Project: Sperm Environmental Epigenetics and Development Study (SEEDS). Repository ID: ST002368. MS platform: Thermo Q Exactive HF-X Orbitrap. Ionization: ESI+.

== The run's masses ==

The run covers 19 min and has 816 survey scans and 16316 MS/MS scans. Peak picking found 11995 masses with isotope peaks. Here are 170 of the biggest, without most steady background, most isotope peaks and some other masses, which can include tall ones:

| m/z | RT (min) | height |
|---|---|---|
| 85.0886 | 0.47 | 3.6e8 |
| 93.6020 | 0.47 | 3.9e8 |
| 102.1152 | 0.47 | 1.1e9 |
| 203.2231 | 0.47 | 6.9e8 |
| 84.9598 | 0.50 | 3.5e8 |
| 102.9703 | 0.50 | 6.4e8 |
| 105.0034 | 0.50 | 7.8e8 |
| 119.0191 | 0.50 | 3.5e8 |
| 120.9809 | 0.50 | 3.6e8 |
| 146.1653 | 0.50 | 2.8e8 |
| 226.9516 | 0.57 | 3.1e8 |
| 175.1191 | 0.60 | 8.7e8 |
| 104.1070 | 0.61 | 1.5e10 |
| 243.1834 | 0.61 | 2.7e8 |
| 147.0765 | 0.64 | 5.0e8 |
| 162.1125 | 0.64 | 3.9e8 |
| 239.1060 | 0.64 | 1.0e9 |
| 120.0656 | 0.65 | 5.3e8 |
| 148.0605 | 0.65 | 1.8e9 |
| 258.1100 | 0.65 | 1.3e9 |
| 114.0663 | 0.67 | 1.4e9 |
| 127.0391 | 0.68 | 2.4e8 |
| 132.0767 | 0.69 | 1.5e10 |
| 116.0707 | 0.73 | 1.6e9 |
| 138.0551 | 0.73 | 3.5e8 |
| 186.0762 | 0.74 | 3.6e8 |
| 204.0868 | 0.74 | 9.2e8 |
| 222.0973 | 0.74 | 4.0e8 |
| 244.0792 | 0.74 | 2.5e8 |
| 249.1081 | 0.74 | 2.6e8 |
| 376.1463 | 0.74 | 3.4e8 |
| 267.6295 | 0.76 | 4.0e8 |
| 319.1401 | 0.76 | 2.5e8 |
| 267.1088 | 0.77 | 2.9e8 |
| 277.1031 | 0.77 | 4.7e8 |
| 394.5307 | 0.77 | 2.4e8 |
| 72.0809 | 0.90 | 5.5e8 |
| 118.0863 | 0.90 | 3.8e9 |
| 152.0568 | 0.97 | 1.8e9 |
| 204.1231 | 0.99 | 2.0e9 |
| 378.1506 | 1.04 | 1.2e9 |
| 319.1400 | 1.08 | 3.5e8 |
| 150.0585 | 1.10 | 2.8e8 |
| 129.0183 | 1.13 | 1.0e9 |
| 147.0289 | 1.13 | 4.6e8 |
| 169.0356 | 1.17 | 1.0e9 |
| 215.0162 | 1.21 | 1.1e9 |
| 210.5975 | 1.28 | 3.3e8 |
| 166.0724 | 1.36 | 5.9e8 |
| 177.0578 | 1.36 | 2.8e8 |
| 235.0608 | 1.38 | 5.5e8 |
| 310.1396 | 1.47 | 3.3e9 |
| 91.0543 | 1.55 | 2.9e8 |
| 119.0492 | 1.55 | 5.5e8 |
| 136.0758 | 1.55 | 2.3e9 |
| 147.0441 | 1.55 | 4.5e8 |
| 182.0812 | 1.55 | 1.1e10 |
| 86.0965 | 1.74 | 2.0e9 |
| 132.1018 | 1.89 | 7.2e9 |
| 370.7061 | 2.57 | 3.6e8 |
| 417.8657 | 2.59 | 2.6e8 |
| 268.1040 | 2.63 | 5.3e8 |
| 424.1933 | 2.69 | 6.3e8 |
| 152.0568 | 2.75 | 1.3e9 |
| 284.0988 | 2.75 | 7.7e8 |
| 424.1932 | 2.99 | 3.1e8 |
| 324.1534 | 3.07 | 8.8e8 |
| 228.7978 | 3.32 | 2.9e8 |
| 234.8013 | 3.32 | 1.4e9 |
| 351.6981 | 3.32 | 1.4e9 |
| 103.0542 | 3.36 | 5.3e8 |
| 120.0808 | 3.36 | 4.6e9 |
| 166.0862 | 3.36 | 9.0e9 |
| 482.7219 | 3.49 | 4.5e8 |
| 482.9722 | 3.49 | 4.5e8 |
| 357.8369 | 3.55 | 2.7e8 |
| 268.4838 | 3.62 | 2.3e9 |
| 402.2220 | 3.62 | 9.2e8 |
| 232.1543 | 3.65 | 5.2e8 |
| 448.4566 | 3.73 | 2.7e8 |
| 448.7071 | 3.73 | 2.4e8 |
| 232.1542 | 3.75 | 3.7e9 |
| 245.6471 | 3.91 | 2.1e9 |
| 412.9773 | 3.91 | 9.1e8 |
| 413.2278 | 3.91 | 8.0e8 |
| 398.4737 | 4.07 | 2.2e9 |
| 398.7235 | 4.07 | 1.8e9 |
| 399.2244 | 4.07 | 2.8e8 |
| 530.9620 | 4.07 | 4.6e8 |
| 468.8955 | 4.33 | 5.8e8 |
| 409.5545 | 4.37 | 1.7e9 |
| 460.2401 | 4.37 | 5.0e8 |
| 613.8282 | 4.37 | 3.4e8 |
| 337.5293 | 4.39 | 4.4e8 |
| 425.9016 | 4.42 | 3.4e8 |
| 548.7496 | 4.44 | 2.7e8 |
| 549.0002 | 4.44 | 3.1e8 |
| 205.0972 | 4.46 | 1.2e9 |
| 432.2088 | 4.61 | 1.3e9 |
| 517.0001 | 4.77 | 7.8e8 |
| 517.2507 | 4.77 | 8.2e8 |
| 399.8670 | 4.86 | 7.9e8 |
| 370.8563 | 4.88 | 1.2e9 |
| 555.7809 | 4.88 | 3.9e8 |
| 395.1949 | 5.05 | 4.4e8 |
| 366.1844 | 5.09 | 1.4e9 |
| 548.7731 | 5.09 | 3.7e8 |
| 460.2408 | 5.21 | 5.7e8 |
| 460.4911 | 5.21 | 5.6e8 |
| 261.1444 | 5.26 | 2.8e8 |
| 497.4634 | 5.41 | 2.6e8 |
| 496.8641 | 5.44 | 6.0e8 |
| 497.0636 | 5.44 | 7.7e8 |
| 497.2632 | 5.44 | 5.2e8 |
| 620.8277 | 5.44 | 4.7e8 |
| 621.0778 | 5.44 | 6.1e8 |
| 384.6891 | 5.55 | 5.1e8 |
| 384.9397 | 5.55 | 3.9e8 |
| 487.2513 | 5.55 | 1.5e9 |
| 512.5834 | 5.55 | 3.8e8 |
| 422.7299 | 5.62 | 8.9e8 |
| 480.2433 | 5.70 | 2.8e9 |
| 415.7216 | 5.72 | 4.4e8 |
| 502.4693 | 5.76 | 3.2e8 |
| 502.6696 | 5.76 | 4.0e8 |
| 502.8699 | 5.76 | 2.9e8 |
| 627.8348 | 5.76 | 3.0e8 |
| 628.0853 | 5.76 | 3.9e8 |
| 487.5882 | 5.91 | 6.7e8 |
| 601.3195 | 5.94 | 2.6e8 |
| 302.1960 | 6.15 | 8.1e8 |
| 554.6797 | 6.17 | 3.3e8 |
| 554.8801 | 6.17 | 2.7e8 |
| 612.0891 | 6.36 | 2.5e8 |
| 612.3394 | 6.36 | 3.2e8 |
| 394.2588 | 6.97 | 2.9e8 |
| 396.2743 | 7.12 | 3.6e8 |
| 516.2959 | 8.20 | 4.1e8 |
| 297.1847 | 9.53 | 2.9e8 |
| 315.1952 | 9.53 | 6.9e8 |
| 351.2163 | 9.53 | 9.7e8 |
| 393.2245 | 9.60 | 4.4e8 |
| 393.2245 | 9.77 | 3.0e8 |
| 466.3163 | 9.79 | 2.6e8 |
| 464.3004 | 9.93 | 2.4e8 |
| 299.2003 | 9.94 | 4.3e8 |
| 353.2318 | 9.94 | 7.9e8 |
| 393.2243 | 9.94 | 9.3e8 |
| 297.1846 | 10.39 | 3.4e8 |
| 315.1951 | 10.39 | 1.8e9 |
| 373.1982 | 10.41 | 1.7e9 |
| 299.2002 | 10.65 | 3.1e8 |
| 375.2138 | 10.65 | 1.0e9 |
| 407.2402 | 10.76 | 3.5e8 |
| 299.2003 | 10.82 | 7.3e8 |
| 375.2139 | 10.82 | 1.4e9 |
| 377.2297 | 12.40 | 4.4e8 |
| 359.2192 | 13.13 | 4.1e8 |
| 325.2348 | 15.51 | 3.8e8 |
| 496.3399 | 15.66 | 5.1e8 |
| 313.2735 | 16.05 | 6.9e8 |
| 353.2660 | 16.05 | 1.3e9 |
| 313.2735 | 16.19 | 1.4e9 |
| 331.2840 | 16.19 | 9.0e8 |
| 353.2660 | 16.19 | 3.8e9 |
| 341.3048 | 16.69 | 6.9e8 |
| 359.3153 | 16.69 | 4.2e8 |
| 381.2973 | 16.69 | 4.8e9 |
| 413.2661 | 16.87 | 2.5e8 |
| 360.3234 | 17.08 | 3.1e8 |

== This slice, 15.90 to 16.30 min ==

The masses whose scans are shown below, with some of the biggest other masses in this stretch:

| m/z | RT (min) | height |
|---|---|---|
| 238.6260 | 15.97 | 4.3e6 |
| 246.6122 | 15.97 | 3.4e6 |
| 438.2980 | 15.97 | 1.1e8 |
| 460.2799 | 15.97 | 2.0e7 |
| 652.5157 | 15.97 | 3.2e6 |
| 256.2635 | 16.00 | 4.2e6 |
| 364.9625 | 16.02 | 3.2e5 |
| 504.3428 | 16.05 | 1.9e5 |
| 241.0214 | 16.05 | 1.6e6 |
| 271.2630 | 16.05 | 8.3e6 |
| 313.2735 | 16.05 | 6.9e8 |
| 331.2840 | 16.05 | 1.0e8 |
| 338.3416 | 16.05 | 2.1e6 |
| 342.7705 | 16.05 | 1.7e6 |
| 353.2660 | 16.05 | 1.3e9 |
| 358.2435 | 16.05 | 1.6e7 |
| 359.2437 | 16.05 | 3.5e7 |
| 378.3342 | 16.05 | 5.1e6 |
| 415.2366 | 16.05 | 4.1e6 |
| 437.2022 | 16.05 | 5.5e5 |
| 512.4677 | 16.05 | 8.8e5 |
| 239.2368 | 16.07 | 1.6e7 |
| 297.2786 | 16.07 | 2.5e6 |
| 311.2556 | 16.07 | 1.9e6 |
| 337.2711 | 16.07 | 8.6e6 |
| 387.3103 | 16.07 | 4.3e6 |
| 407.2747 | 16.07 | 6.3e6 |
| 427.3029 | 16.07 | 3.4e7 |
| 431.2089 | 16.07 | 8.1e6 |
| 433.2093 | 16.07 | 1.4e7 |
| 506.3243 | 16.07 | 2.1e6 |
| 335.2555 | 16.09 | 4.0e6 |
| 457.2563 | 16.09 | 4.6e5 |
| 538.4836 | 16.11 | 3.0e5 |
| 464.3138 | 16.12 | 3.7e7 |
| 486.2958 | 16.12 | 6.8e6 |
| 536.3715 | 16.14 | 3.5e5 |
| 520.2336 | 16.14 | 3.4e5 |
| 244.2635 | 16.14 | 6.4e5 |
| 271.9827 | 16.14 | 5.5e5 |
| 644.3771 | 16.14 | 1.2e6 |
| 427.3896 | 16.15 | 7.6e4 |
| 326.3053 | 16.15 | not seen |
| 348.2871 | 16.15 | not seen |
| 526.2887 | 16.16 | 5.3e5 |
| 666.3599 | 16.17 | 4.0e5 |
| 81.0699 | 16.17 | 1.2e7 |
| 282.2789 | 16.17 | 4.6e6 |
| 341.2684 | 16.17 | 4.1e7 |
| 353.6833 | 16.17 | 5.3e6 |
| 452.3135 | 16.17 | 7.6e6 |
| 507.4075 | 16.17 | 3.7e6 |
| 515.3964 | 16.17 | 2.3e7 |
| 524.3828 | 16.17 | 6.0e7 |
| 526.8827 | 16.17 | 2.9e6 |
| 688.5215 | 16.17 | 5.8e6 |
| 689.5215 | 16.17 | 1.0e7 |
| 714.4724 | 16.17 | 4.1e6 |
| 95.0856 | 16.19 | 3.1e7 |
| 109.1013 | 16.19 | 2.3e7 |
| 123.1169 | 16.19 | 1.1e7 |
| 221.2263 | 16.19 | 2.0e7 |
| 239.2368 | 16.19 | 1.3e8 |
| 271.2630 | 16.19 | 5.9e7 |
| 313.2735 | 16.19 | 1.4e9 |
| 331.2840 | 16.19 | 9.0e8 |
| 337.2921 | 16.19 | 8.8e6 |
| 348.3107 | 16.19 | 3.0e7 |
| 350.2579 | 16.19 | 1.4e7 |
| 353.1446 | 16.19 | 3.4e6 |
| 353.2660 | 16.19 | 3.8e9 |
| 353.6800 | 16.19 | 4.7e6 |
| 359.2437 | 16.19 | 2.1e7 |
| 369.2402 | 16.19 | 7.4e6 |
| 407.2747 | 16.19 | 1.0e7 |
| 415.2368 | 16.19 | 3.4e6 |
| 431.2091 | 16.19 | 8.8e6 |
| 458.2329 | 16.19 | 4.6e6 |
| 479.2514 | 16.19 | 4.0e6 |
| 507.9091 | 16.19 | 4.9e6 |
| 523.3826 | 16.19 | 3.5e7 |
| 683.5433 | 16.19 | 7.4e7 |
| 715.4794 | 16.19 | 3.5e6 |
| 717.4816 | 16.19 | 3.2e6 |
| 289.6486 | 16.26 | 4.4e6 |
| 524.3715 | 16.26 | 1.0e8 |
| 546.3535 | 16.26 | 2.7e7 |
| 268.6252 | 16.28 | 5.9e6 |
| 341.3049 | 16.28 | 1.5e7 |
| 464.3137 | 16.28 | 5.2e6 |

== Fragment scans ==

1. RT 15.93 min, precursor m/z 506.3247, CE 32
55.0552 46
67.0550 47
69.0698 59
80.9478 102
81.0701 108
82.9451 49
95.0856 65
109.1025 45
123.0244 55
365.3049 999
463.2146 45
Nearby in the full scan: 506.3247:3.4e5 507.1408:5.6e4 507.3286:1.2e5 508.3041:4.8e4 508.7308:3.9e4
LPE 20:2, C25H48NO7P, [M+H]+; lysophosphatidylethanolamine by its class-specific fragments.
Peak formulas, by exact mass: 365.3049 C23H41O3+; 95.0856 C7H11+; 81.0701 C6H9+; 69.0698 C5H9+; 67.0550 C5H7+; 55.0552 C4H7+

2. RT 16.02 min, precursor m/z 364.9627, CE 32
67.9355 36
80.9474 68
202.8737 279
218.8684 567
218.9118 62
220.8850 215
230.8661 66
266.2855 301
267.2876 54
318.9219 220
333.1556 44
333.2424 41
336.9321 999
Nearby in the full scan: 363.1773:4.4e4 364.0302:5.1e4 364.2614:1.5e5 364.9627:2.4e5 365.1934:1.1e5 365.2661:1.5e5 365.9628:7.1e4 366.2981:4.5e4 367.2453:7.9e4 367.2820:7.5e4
Reads as inorganic or metal-containing ion. The spectrum may be mixed.

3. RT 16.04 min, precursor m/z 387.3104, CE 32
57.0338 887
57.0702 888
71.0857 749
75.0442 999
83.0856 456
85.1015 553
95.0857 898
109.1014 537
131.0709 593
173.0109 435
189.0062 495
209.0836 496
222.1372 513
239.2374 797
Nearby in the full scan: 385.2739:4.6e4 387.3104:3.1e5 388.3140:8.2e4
Tentative composition C22H43O5+.
Peak formulas, by exact mass: 239.2374 C16H31O+; 131.0709 C6H11O3+; 109.1014 C8H13+; 95.0857 C7H11+; 85.1015 C6H13+; 83.0856 C6H11+; 75.0442 C3H7O2+; 71.0857 C5H11+; 57.0702 C4H9+; 57.0338 C3H5O+

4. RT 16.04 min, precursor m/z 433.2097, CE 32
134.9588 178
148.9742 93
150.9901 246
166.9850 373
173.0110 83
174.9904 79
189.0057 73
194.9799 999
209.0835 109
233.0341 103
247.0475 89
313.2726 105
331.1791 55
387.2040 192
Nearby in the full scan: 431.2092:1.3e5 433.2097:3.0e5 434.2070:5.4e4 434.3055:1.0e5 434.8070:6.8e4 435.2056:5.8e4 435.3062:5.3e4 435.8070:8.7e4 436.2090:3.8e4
Mass differences fit CH2O2 to 387.2040. Candidate ion formulas, none certain: C19H34N2O7P+ 0.10.

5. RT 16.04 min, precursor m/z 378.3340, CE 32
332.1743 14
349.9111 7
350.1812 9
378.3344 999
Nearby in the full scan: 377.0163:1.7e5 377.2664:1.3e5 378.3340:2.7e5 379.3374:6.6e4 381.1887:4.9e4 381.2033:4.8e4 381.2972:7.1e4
Tentative composition C22H45NNaO2+. Another ion of the same compound would help confirm this.

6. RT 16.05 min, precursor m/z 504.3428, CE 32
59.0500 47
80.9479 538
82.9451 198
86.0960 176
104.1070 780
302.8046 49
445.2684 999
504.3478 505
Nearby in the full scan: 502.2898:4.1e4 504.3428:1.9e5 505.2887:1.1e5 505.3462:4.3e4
Mass differences fit C3H9N to 445.2684. Low-mass fragments fit 104.1070 C5H14NO+, 86.0960 C5H12N+. Often a marker: 104.1070 (choline), 86.0960 (leucine or isoleucine immonium); isomers are possible.

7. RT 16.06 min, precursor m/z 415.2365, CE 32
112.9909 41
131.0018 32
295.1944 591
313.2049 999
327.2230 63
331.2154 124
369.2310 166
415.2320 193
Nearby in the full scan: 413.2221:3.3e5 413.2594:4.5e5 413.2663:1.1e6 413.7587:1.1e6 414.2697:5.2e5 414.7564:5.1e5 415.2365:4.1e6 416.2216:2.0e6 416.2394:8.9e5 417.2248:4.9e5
Mass differences fit CH2O2 to 369.2310. Candidate ion formulas, none certain: C19H35N4O4S+ 0.11.

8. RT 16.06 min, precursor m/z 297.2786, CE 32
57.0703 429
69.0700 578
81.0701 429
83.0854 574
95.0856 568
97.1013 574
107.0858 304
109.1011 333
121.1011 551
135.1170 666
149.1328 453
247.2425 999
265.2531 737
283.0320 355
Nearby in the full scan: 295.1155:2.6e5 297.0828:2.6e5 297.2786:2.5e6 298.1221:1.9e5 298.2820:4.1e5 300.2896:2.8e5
Tentatively the lipid FA 18:1 methyl ester (C19H36O2, [M+H]+).
Peak formulas, by exact mass: 265.2531 C18H33O+; 247.2425 C18H31+; 149.1328 C11H17+; 135.1170 C10H15+; 121.1011 C9H13+; 109.1011 C8H13+; 107.0858 C8H11+; 97.1013 C7H13+; 95.0856 C7H11+; 83.0854 C6H11+; 81.0701 C6H9+; 69.0700 C5H9+; 57.0703 C4H9+

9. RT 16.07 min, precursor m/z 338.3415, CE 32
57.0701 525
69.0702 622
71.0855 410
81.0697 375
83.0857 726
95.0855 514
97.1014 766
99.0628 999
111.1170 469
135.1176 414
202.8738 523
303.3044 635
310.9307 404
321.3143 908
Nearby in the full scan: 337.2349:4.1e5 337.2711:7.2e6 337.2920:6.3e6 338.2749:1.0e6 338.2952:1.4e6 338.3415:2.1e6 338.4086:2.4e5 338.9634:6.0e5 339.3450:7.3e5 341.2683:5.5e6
Composition C22H44NO+; not identified further. The spectrum may be mixed.
Peak formulas, by exact mass: 321.3143 C22H41O+; 303.3044 C22H39+; 135.1176 C10H15+; 111.1170 C8H15+; 97.1014 C7H13+; 95.0855 C7H11+; 83.0857 C6H11+; 81.0697 C6H9+; 71.0855 C5H11+; 69.0702 C5H9+; 57.0701 C4H9+

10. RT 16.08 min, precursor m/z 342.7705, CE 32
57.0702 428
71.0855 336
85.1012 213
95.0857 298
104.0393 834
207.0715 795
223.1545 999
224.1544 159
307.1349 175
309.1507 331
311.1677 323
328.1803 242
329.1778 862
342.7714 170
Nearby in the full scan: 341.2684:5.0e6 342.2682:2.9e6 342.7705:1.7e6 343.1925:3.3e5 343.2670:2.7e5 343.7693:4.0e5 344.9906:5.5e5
Low-mass fragments fit 95.0857 C7H11+, 85.1012 C6H13+, 71.0855 C5H11+, 57.0702 C4H9+. The spectrum may be mixed.

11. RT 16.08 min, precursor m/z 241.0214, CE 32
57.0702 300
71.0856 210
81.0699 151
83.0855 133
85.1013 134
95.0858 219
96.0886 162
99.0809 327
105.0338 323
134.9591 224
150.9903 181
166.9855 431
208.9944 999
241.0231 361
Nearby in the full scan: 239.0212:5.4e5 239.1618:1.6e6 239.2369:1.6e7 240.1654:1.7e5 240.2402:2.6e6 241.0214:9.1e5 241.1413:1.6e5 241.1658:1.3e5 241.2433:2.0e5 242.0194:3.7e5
Tentative composition C8H15ClO2PS+.

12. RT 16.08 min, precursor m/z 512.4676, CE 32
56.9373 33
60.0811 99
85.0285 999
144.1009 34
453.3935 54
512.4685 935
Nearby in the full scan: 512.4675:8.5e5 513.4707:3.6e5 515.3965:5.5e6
Lipid: CAR 24:0 (C31H61NO4, [M+H]+).
Peak formulas, by exact mass: 512.4685 precursor; 453.3935 C28H53O4+; 85.0285 C4H5O2+; 60.0811 C3H10N+

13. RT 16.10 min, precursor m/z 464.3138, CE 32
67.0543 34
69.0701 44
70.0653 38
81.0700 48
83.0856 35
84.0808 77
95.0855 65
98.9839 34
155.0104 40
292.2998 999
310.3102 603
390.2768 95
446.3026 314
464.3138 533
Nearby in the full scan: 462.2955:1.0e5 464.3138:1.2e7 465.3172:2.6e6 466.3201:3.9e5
C23H47NO6P+; most likely C23H46NO6P as [M+H]+. No structure assigned.
Peak formulas, by exact mass: 464.3138 precursor; 446.3026 C23H45NO5P+; 390.2768 C20H41NO4P+; 310.3102 C20H40NO+; 292.2998 C20H38N+; 95.0855 C7H11+; 84.0808 C5H10N+; 81.0700 C6H9+; 69.0701 C5H9+
Chance of each structure for C23H46NO6P [M+H]+: CCCCCC=CCC=CCCCCCCCCNCCOP(=O)(O)OCC(O)CO (in silico): 0.13; other: 0.87

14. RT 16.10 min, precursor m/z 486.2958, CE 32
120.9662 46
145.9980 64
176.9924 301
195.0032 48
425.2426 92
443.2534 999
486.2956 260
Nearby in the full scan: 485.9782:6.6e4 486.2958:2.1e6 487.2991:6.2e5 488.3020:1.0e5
Comes out with scan 13, and the two masses fit one molecule, C23H46NO6P, as [M+H]+ there and [M+Na]+ here. Lipid LPE O-18:2 (C23H46NO6P, [M+Na]+); chains and positions are not fixed.
Peak formulas, by exact mass: 486.2956 precursor; 443.2534 C21H41NaO6P+; 425.2426 C21H39NaO5P+; 195.0032 C3H9NaO6P+; 176.9924 C3H7NaO5P+; 145.9980 C2H6NNaO3P+

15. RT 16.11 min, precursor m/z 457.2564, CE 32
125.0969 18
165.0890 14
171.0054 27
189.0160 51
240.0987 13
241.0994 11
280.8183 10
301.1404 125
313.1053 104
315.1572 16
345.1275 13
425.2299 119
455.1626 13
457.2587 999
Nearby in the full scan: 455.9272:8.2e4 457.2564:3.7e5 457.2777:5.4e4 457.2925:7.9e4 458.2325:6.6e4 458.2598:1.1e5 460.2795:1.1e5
C25H38NaO6+; most likely C25H38O6 as [M+Na]+. No structure assigned.
Peak formulas, by exact mass: 457.2587 precursor; 425.2299 C24H34NaO5+; 315.1572 C17H24NaO4+; 313.1053 C16H18NaO5+; 301.1404 C16H22NaO4+; 240.0987 C12H16O5+•; 189.0160 C8H6NaO4+; 165.0890 C8H14NaO2+; 125.0969 C8H13O+

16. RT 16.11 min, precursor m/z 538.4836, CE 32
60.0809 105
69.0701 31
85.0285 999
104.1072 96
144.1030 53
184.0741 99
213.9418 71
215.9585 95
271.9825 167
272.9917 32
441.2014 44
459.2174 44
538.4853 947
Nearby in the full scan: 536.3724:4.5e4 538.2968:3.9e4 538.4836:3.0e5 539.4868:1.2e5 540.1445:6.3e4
Composition C33H64NO4+; not identified further.
Peak formulas, by exact mass: 538.4853 precursor; 144.1030 C7H14NO2+; 104.1072 C5H14NO+; 85.0285 C4H5O2+; 60.0809 C3H10N+

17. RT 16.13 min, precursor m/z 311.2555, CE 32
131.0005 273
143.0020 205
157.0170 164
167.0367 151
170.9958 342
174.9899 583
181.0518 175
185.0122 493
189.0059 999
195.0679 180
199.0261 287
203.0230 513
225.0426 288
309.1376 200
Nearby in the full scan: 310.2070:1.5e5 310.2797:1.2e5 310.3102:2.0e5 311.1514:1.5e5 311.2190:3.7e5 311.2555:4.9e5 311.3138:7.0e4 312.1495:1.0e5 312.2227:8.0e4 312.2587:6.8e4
No annotation. The spectrum may be mixed.

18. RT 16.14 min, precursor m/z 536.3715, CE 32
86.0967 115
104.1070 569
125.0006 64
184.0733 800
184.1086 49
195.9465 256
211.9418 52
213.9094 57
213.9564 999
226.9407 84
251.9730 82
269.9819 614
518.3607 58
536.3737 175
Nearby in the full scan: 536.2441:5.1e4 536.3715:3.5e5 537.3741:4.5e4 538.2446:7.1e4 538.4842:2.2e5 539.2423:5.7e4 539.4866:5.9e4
[M+H]+ of LPC 19:1, C27H54NO7P (rule-based lipid annotation). Double-bond position and branching are not determined.
Peak formulas, by exact mass: 536.3737 precursor; 518.3607 C27H53NO6P+; 184.0733 C5H15NO4P+; 125.0006 C2H6O4P+; 104.1070 C5H14NO+; 86.0967 C5H12N+

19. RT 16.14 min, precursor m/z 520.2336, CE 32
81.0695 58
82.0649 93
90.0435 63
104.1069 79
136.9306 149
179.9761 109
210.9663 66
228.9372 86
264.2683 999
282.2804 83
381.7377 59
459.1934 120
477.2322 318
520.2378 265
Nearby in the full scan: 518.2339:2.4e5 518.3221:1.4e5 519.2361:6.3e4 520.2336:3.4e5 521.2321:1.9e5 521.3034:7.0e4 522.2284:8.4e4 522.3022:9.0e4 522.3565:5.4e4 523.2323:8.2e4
Low-mass fragments fit 104.1069 C5H14NO+, 82.0649 C5H8N+, 81.0695 C6H9+.

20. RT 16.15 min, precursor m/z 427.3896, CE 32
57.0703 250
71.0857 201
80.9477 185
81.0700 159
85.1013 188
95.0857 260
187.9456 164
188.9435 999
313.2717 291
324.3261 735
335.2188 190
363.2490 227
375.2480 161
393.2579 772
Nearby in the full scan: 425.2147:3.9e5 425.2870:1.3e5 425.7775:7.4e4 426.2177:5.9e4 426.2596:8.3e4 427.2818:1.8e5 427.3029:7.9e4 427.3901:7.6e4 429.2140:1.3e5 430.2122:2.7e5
C25H51N2O3+; most likely C25H50N2O3 as [M+H]+. No structure assigned. The spectrum may be mixed.

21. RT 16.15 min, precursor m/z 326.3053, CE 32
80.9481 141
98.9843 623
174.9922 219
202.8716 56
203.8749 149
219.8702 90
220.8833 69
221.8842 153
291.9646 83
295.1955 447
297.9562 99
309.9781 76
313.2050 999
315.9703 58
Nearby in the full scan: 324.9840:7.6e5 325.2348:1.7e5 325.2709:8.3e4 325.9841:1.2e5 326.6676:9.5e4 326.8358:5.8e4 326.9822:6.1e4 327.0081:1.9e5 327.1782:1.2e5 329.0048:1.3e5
Composition C20H40NO2+; not identified further. Some main peaks are unassigned, so the spectrum may be mixed.

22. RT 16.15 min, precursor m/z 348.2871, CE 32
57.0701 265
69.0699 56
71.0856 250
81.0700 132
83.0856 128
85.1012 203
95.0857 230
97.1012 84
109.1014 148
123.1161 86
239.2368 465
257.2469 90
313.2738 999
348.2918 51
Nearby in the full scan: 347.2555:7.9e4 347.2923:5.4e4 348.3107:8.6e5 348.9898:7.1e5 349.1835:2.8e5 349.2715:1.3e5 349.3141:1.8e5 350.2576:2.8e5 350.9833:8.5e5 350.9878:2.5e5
Composition C20H39NNaO2+; not identified further. Another ion of the same compound would help confirm this.
Peak formulas, by exact mass: 257.2469 C16H33O2+; 239.2368 C16H31O+; 123.1161 C9H15+; 109.1014 C8H13+; 97.1012 C7H13+; 95.0857 C7H11+; 85.1012 C6H13+; 83.0856 C6H11+; 81.0700 C6H9+; 71.0856 C5H11+; 69.0699 C5H9+; 57.0701 C4H9+

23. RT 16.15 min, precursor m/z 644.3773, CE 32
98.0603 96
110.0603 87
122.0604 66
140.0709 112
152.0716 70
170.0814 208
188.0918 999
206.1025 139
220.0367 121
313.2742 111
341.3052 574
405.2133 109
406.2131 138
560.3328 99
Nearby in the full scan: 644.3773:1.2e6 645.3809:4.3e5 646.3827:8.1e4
C29H59NO12P+; most likely C29H58NO12P as [M+H]+. No structure assigned.
Peak formulas, by exact mass: 405.2133 C19H33O9+; 341.3052 C21H41O3+; 313.2742 C19H37O3+; 220.0367 C7H11NO5P+; 206.1025 C8H16NO5+; 188.0918 C8H14NO4+; 170.0814 C8H12NO3+; 152.0716 C8H10NO2+; 140.0709 C7H10NO2+; 122.0604 C7H8NO+; 110.0603 C6H8NO+; 98.0603 C5H8NO+
Chance of each structure for C29H58NO12P [M+H]+: CCCCCCCCCCCCCCCCCC(=O)OCC(O)COP(=O)(O)OCCNCC1(O)OCC(O)C(O)C1O: 0.09; CCCCCCCCCCCCCCCCCC(=O)OC(CO)COP(=O)(O)OCCNCC1(O)OCC(O)C(O)C1O: 0.04; other: 0.87

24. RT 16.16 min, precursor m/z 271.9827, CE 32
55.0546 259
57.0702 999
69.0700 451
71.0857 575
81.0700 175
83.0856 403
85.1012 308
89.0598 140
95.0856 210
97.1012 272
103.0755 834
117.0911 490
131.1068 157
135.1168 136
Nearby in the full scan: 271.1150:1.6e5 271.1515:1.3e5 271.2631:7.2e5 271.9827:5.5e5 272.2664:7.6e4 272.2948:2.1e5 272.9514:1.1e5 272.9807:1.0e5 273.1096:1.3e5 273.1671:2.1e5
Reads as inorganic or metal-containing ion. This scan alone may not settle the call. The spectrum may be mixed.

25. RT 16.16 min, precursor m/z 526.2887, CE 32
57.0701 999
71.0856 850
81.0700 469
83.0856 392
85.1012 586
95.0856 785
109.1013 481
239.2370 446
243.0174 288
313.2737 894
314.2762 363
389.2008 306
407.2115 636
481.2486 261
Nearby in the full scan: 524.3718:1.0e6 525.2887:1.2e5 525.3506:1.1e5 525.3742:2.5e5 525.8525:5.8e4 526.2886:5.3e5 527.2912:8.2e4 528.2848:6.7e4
Low-mass fragments fit 109.1013 C8H13+, 95.0856 C7H11+, 85.1012 C6H13+, 83.0856 C6H11+, 81.0700 C6H9+, 71.0856 C5H11+, 57.0701 C4H9+.

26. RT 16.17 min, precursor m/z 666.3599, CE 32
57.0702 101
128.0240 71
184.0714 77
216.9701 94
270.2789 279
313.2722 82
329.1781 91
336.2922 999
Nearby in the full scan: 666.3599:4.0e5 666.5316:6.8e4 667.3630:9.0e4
Tentative composition C31H57NO12P+. This scan alone may not settle the call.

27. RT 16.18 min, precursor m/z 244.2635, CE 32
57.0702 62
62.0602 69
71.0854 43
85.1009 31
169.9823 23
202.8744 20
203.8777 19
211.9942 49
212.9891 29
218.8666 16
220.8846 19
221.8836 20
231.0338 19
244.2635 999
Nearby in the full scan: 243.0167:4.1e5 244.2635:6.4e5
C15H34NO+; most likely C15H33NO as [M+H]+. No structure assigned.

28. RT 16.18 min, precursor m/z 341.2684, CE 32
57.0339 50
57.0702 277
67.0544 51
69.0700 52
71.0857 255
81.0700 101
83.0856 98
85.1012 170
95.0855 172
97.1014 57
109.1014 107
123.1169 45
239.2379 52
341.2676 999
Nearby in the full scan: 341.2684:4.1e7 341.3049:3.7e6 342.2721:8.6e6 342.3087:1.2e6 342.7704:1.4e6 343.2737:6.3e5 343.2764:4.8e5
Tentative composition C20H37O4+. This spectrum alone may not be enough to confirm it.
Peak formulas, by exact mass: 341.2676 precursor; 239.2379 C16H31O+; 123.1169 C9H15+; 109.1014 C8H13+; 97.1014 C7H13+; 95.0855 C7H11+; 85.1012 C6H13+; 83.0856 C6H11+; 81.0700 C6H9+; 71.0857 C5H11+; 69.0700 C5H9+; 67.0544 C5H7+; 57.0702 C4H9+; 57.0339 C3H5O+

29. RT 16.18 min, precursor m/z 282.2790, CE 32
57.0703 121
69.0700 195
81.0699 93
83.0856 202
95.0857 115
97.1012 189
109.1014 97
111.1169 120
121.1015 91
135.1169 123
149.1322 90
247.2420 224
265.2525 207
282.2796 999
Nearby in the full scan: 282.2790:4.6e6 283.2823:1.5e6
Tentatively the lipid FA 18:1 amide (C18H35NO, [M+H]+).
Peak formulas, by exact mass: 282.2796 precursor; 265.2525 C18H33O+; 247.2420 C18H31+; 149.1322 C11H17+; 135.1169 C10H15+; 121.1015 C9H13+; 111.1169 C8H15+; 109.1014 C8H13+; 97.1012 C7H13+; 95.0857 C7H11+; 83.0856 C6H11+; 81.0699 C6H9+; 69.0700 C5H9+; 57.0703 C4H9+

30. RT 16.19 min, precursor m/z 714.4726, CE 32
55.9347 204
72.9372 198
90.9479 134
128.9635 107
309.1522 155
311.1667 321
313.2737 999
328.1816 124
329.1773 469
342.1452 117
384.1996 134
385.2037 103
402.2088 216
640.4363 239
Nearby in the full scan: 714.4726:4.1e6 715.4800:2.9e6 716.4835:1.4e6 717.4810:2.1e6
Unassigned.

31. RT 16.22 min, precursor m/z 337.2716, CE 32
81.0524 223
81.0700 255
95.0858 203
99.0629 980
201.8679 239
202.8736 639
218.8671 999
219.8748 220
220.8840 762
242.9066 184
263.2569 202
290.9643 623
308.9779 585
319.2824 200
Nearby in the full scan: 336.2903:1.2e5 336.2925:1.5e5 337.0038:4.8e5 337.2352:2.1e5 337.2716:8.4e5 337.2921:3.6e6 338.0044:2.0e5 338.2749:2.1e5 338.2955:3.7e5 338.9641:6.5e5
Low-mass fragments fit 95.0858 C7H11+, 81.0700 C6H9+. The spectrum may be mixed.

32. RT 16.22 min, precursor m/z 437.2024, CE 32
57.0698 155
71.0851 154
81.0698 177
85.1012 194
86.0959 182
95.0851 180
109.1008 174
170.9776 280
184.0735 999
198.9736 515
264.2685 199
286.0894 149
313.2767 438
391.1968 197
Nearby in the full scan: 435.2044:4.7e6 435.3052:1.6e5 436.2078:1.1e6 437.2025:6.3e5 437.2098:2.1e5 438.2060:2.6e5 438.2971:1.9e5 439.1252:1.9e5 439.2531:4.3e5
Mass differences fit CH2O2 to 391.1968. Low-mass fragments fit 109.1008 C8H13+, 95.0851 C7H11+, 85.1012 C6H13+, 81.0698 C6H9+, 71.0851 C5H11+, 57.0698 C4H9+.

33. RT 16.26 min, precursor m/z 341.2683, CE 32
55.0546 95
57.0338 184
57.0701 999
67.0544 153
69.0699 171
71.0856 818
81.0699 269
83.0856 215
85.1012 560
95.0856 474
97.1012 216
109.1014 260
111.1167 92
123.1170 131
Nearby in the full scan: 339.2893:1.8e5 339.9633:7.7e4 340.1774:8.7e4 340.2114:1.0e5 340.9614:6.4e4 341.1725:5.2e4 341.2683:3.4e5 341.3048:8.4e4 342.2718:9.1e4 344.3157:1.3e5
Tentative composition C20H37O4+. This spectrum alone may not be enough to confirm it.
Peak formulas, by exact mass: 123.1170 C9H15+; 111.1167 C8H15+; 109.1014 C8H13+; 97.1012 C7H13+; 95.0856 C7H11+; 85.1012 C6H13+; 83.0856 C6H11+; 81.0699 C6H9+; 71.0856 C5H11+; 69.0699 C5H9+; 67.0544 C5H7+; 57.0701 C4H9+; 57.0338 C3H5O+; 55.0546 C4H7+

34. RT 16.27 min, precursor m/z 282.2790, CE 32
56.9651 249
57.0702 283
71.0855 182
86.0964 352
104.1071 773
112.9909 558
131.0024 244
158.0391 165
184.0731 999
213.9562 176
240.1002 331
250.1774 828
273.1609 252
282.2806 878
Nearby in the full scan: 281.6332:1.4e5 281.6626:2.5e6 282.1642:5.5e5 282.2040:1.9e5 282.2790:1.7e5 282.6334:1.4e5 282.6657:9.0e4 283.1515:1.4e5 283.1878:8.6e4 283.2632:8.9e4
Low-mass fragments fit 104.1071 C5H14NO+, 86.0964 C5H12N+, 71.0855 C5H11+, 57.0702 C4H9+. Often a marker: 104.1071 (choline); isomers are possible. The spectrum may be mixed.

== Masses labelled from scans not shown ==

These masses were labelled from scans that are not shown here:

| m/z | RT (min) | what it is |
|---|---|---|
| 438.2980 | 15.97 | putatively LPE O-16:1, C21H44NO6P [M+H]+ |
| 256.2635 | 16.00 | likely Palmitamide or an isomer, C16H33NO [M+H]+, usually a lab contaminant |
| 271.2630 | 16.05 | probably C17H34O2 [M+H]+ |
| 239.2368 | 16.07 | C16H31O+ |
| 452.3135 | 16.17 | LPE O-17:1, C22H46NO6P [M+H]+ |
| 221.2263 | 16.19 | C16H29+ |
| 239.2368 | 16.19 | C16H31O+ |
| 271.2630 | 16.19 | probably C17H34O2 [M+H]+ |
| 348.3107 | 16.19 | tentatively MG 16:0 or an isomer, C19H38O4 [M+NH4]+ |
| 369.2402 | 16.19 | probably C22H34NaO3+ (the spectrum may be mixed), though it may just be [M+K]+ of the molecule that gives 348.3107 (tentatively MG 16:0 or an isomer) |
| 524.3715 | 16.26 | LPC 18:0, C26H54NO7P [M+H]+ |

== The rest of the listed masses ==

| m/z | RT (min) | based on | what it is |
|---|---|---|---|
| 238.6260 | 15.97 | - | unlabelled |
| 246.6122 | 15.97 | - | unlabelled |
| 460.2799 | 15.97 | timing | probably [M+Na]+ of the molecule that gives 438.2980 (putatively LPE O-16:1) |
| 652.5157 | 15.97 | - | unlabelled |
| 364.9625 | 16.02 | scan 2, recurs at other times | probably an inorganic or metal-containing ion (perhaps background, or a peak's tail) |
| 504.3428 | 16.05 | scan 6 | unlabelled |
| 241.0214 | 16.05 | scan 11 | tentatively C8H15ClO2PS+ |
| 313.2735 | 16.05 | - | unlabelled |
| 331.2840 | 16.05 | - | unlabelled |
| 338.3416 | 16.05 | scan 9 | C22H44NO+ (the spectrum may be mixed) |
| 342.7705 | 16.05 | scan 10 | unlabelled |
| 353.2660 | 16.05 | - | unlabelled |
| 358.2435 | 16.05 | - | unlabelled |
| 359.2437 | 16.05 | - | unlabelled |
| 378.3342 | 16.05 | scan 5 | tentatively C22H45NNaO2+ |
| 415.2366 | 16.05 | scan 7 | unlabelled |
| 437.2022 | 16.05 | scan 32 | unlabelled |
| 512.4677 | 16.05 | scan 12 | CAR 24:0, C31H61NO4 [M+H]+ |
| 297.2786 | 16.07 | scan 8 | tentatively FA 18:1 methyl ester, C19H36O2 [M+H]+ |
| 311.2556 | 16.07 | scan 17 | unlabelled |
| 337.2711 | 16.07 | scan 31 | unlabelled |
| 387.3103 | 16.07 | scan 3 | tentatively C22H43O5+ |
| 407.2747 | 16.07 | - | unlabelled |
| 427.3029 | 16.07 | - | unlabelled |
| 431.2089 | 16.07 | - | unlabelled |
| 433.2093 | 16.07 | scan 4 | unlabelled |
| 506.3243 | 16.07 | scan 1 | LPE 20:2, C25H48NO7P [M+H]+ |
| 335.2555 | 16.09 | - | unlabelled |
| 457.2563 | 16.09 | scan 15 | probably C25H38O6 [M+Na]+ |
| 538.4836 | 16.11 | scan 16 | C33H64NO4+ |
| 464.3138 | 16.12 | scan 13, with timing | probably [M+H]+ of the molecule that gives 486.2958 (LPE O-18:2) |
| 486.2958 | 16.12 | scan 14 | LPE O-18:2, C23H46NO6P [M+Na]+ |
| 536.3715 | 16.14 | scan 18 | LPC 19:1, C27H54NO7P [M+H]+ |
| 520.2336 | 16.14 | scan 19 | unlabelled |
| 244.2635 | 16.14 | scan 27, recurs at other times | probably C15H33NO [M+H]+ (perhaps background, or a peak's tail) |
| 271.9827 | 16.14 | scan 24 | probably an inorganic or metal-containing ion |
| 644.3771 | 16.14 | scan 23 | probably C29H58NO12P [M+H]+ |
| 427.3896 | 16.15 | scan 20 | probably C25H50N2O3 [M+H]+ (the spectrum may be mixed) |
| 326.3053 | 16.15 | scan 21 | probably C20H40NO2+ (the spectrum may be mixed) (not in the survey scan, so doubtful) |
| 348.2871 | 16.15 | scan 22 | probably C20H39NNaO2+ (not in the survey scan, so doubtful) |
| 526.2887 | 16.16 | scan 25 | unlabelled |
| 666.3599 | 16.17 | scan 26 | tentatively C31H57NO12P+ |
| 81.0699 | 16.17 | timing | probably an in-source fragment of the molecule that gives 341.2684 (tentatively C20H37O4+) |
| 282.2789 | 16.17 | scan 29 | tentatively FA 18:1 amide, C18H35NO [M+H]+, usually a lab contaminant |
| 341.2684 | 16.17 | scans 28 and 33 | tentatively C20H37O4+ |
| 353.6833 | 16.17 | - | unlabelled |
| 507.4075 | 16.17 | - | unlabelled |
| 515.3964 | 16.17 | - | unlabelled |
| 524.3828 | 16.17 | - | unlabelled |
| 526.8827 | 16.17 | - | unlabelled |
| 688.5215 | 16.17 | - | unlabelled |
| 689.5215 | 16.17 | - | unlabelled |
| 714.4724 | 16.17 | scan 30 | unlabelled |
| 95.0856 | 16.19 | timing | probably an in-source fragment of the molecule that gives 341.2684 (tentatively C20H37O4+) |
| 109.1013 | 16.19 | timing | probably an in-source fragment of the molecule that gives 341.2684 (tentatively C20H37O4+) |
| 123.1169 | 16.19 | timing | probably an in-source fragment of the molecule that gives 341.2684 (tentatively C20H37O4+) |
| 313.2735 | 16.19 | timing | probably [M+H-H2O]+ of the molecule that gives 348.3107 (tentatively MG 16:0 or an isomer) |
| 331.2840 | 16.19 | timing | probably [M+H]+ of the molecule that gives 348.3107 (tentatively MG 16:0 or an isomer) |
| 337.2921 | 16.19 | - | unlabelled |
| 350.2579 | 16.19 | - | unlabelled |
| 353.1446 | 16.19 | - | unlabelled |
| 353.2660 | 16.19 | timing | probably [M+Na]+ of the molecule that gives 348.3107 (tentatively MG 16:0 or an isomer) |
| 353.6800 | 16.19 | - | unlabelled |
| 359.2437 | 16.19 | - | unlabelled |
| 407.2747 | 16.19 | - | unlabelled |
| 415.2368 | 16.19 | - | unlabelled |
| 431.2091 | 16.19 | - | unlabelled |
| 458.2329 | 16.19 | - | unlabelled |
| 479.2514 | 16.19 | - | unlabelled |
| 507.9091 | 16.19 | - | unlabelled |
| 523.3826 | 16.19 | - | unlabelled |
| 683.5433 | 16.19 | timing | probably [2M+Na]+ of the molecule that gives 348.3107 (tentatively MG 16:0 or an isomer) |
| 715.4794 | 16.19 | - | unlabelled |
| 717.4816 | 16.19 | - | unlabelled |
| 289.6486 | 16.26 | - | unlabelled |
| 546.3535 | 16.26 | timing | probably [M+Na]+ of the molecule that gives 524.3715 (LPC 18:0) |
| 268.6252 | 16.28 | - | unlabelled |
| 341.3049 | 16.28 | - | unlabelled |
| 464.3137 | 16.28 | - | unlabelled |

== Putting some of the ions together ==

- At 15.97 min, 2 masses probably come from one molecule, putatively LPE O-16:1 (C21H44NO6P): 438.2980 [M+H]+ and 460.2799 [M+Na]+.
- At 16.12 min, 2 masses probably come from one molecule, LPE O-18:2 (C23H46NO6P): 486.2958 [M+Na]+ and 464.3138 [M+H]+.
- At 16.19 min, 5 masses probably come from one molecule, tentatively MG 16:0 or an isomer (C19H38O4): 348.3107 [M+NH4]+, 331.2840 [M+H]+, 353.2660 [M+Na]+, 313.2735 [M+H-H2O]+ and 683.5433 [2M+Na]+.
- At 16.26 min, 2 masses probably come from one molecule, LPC 18:0 (C26H54NO7P): 524.3715 [M+H]+ and 546.3535 [M+Na]+.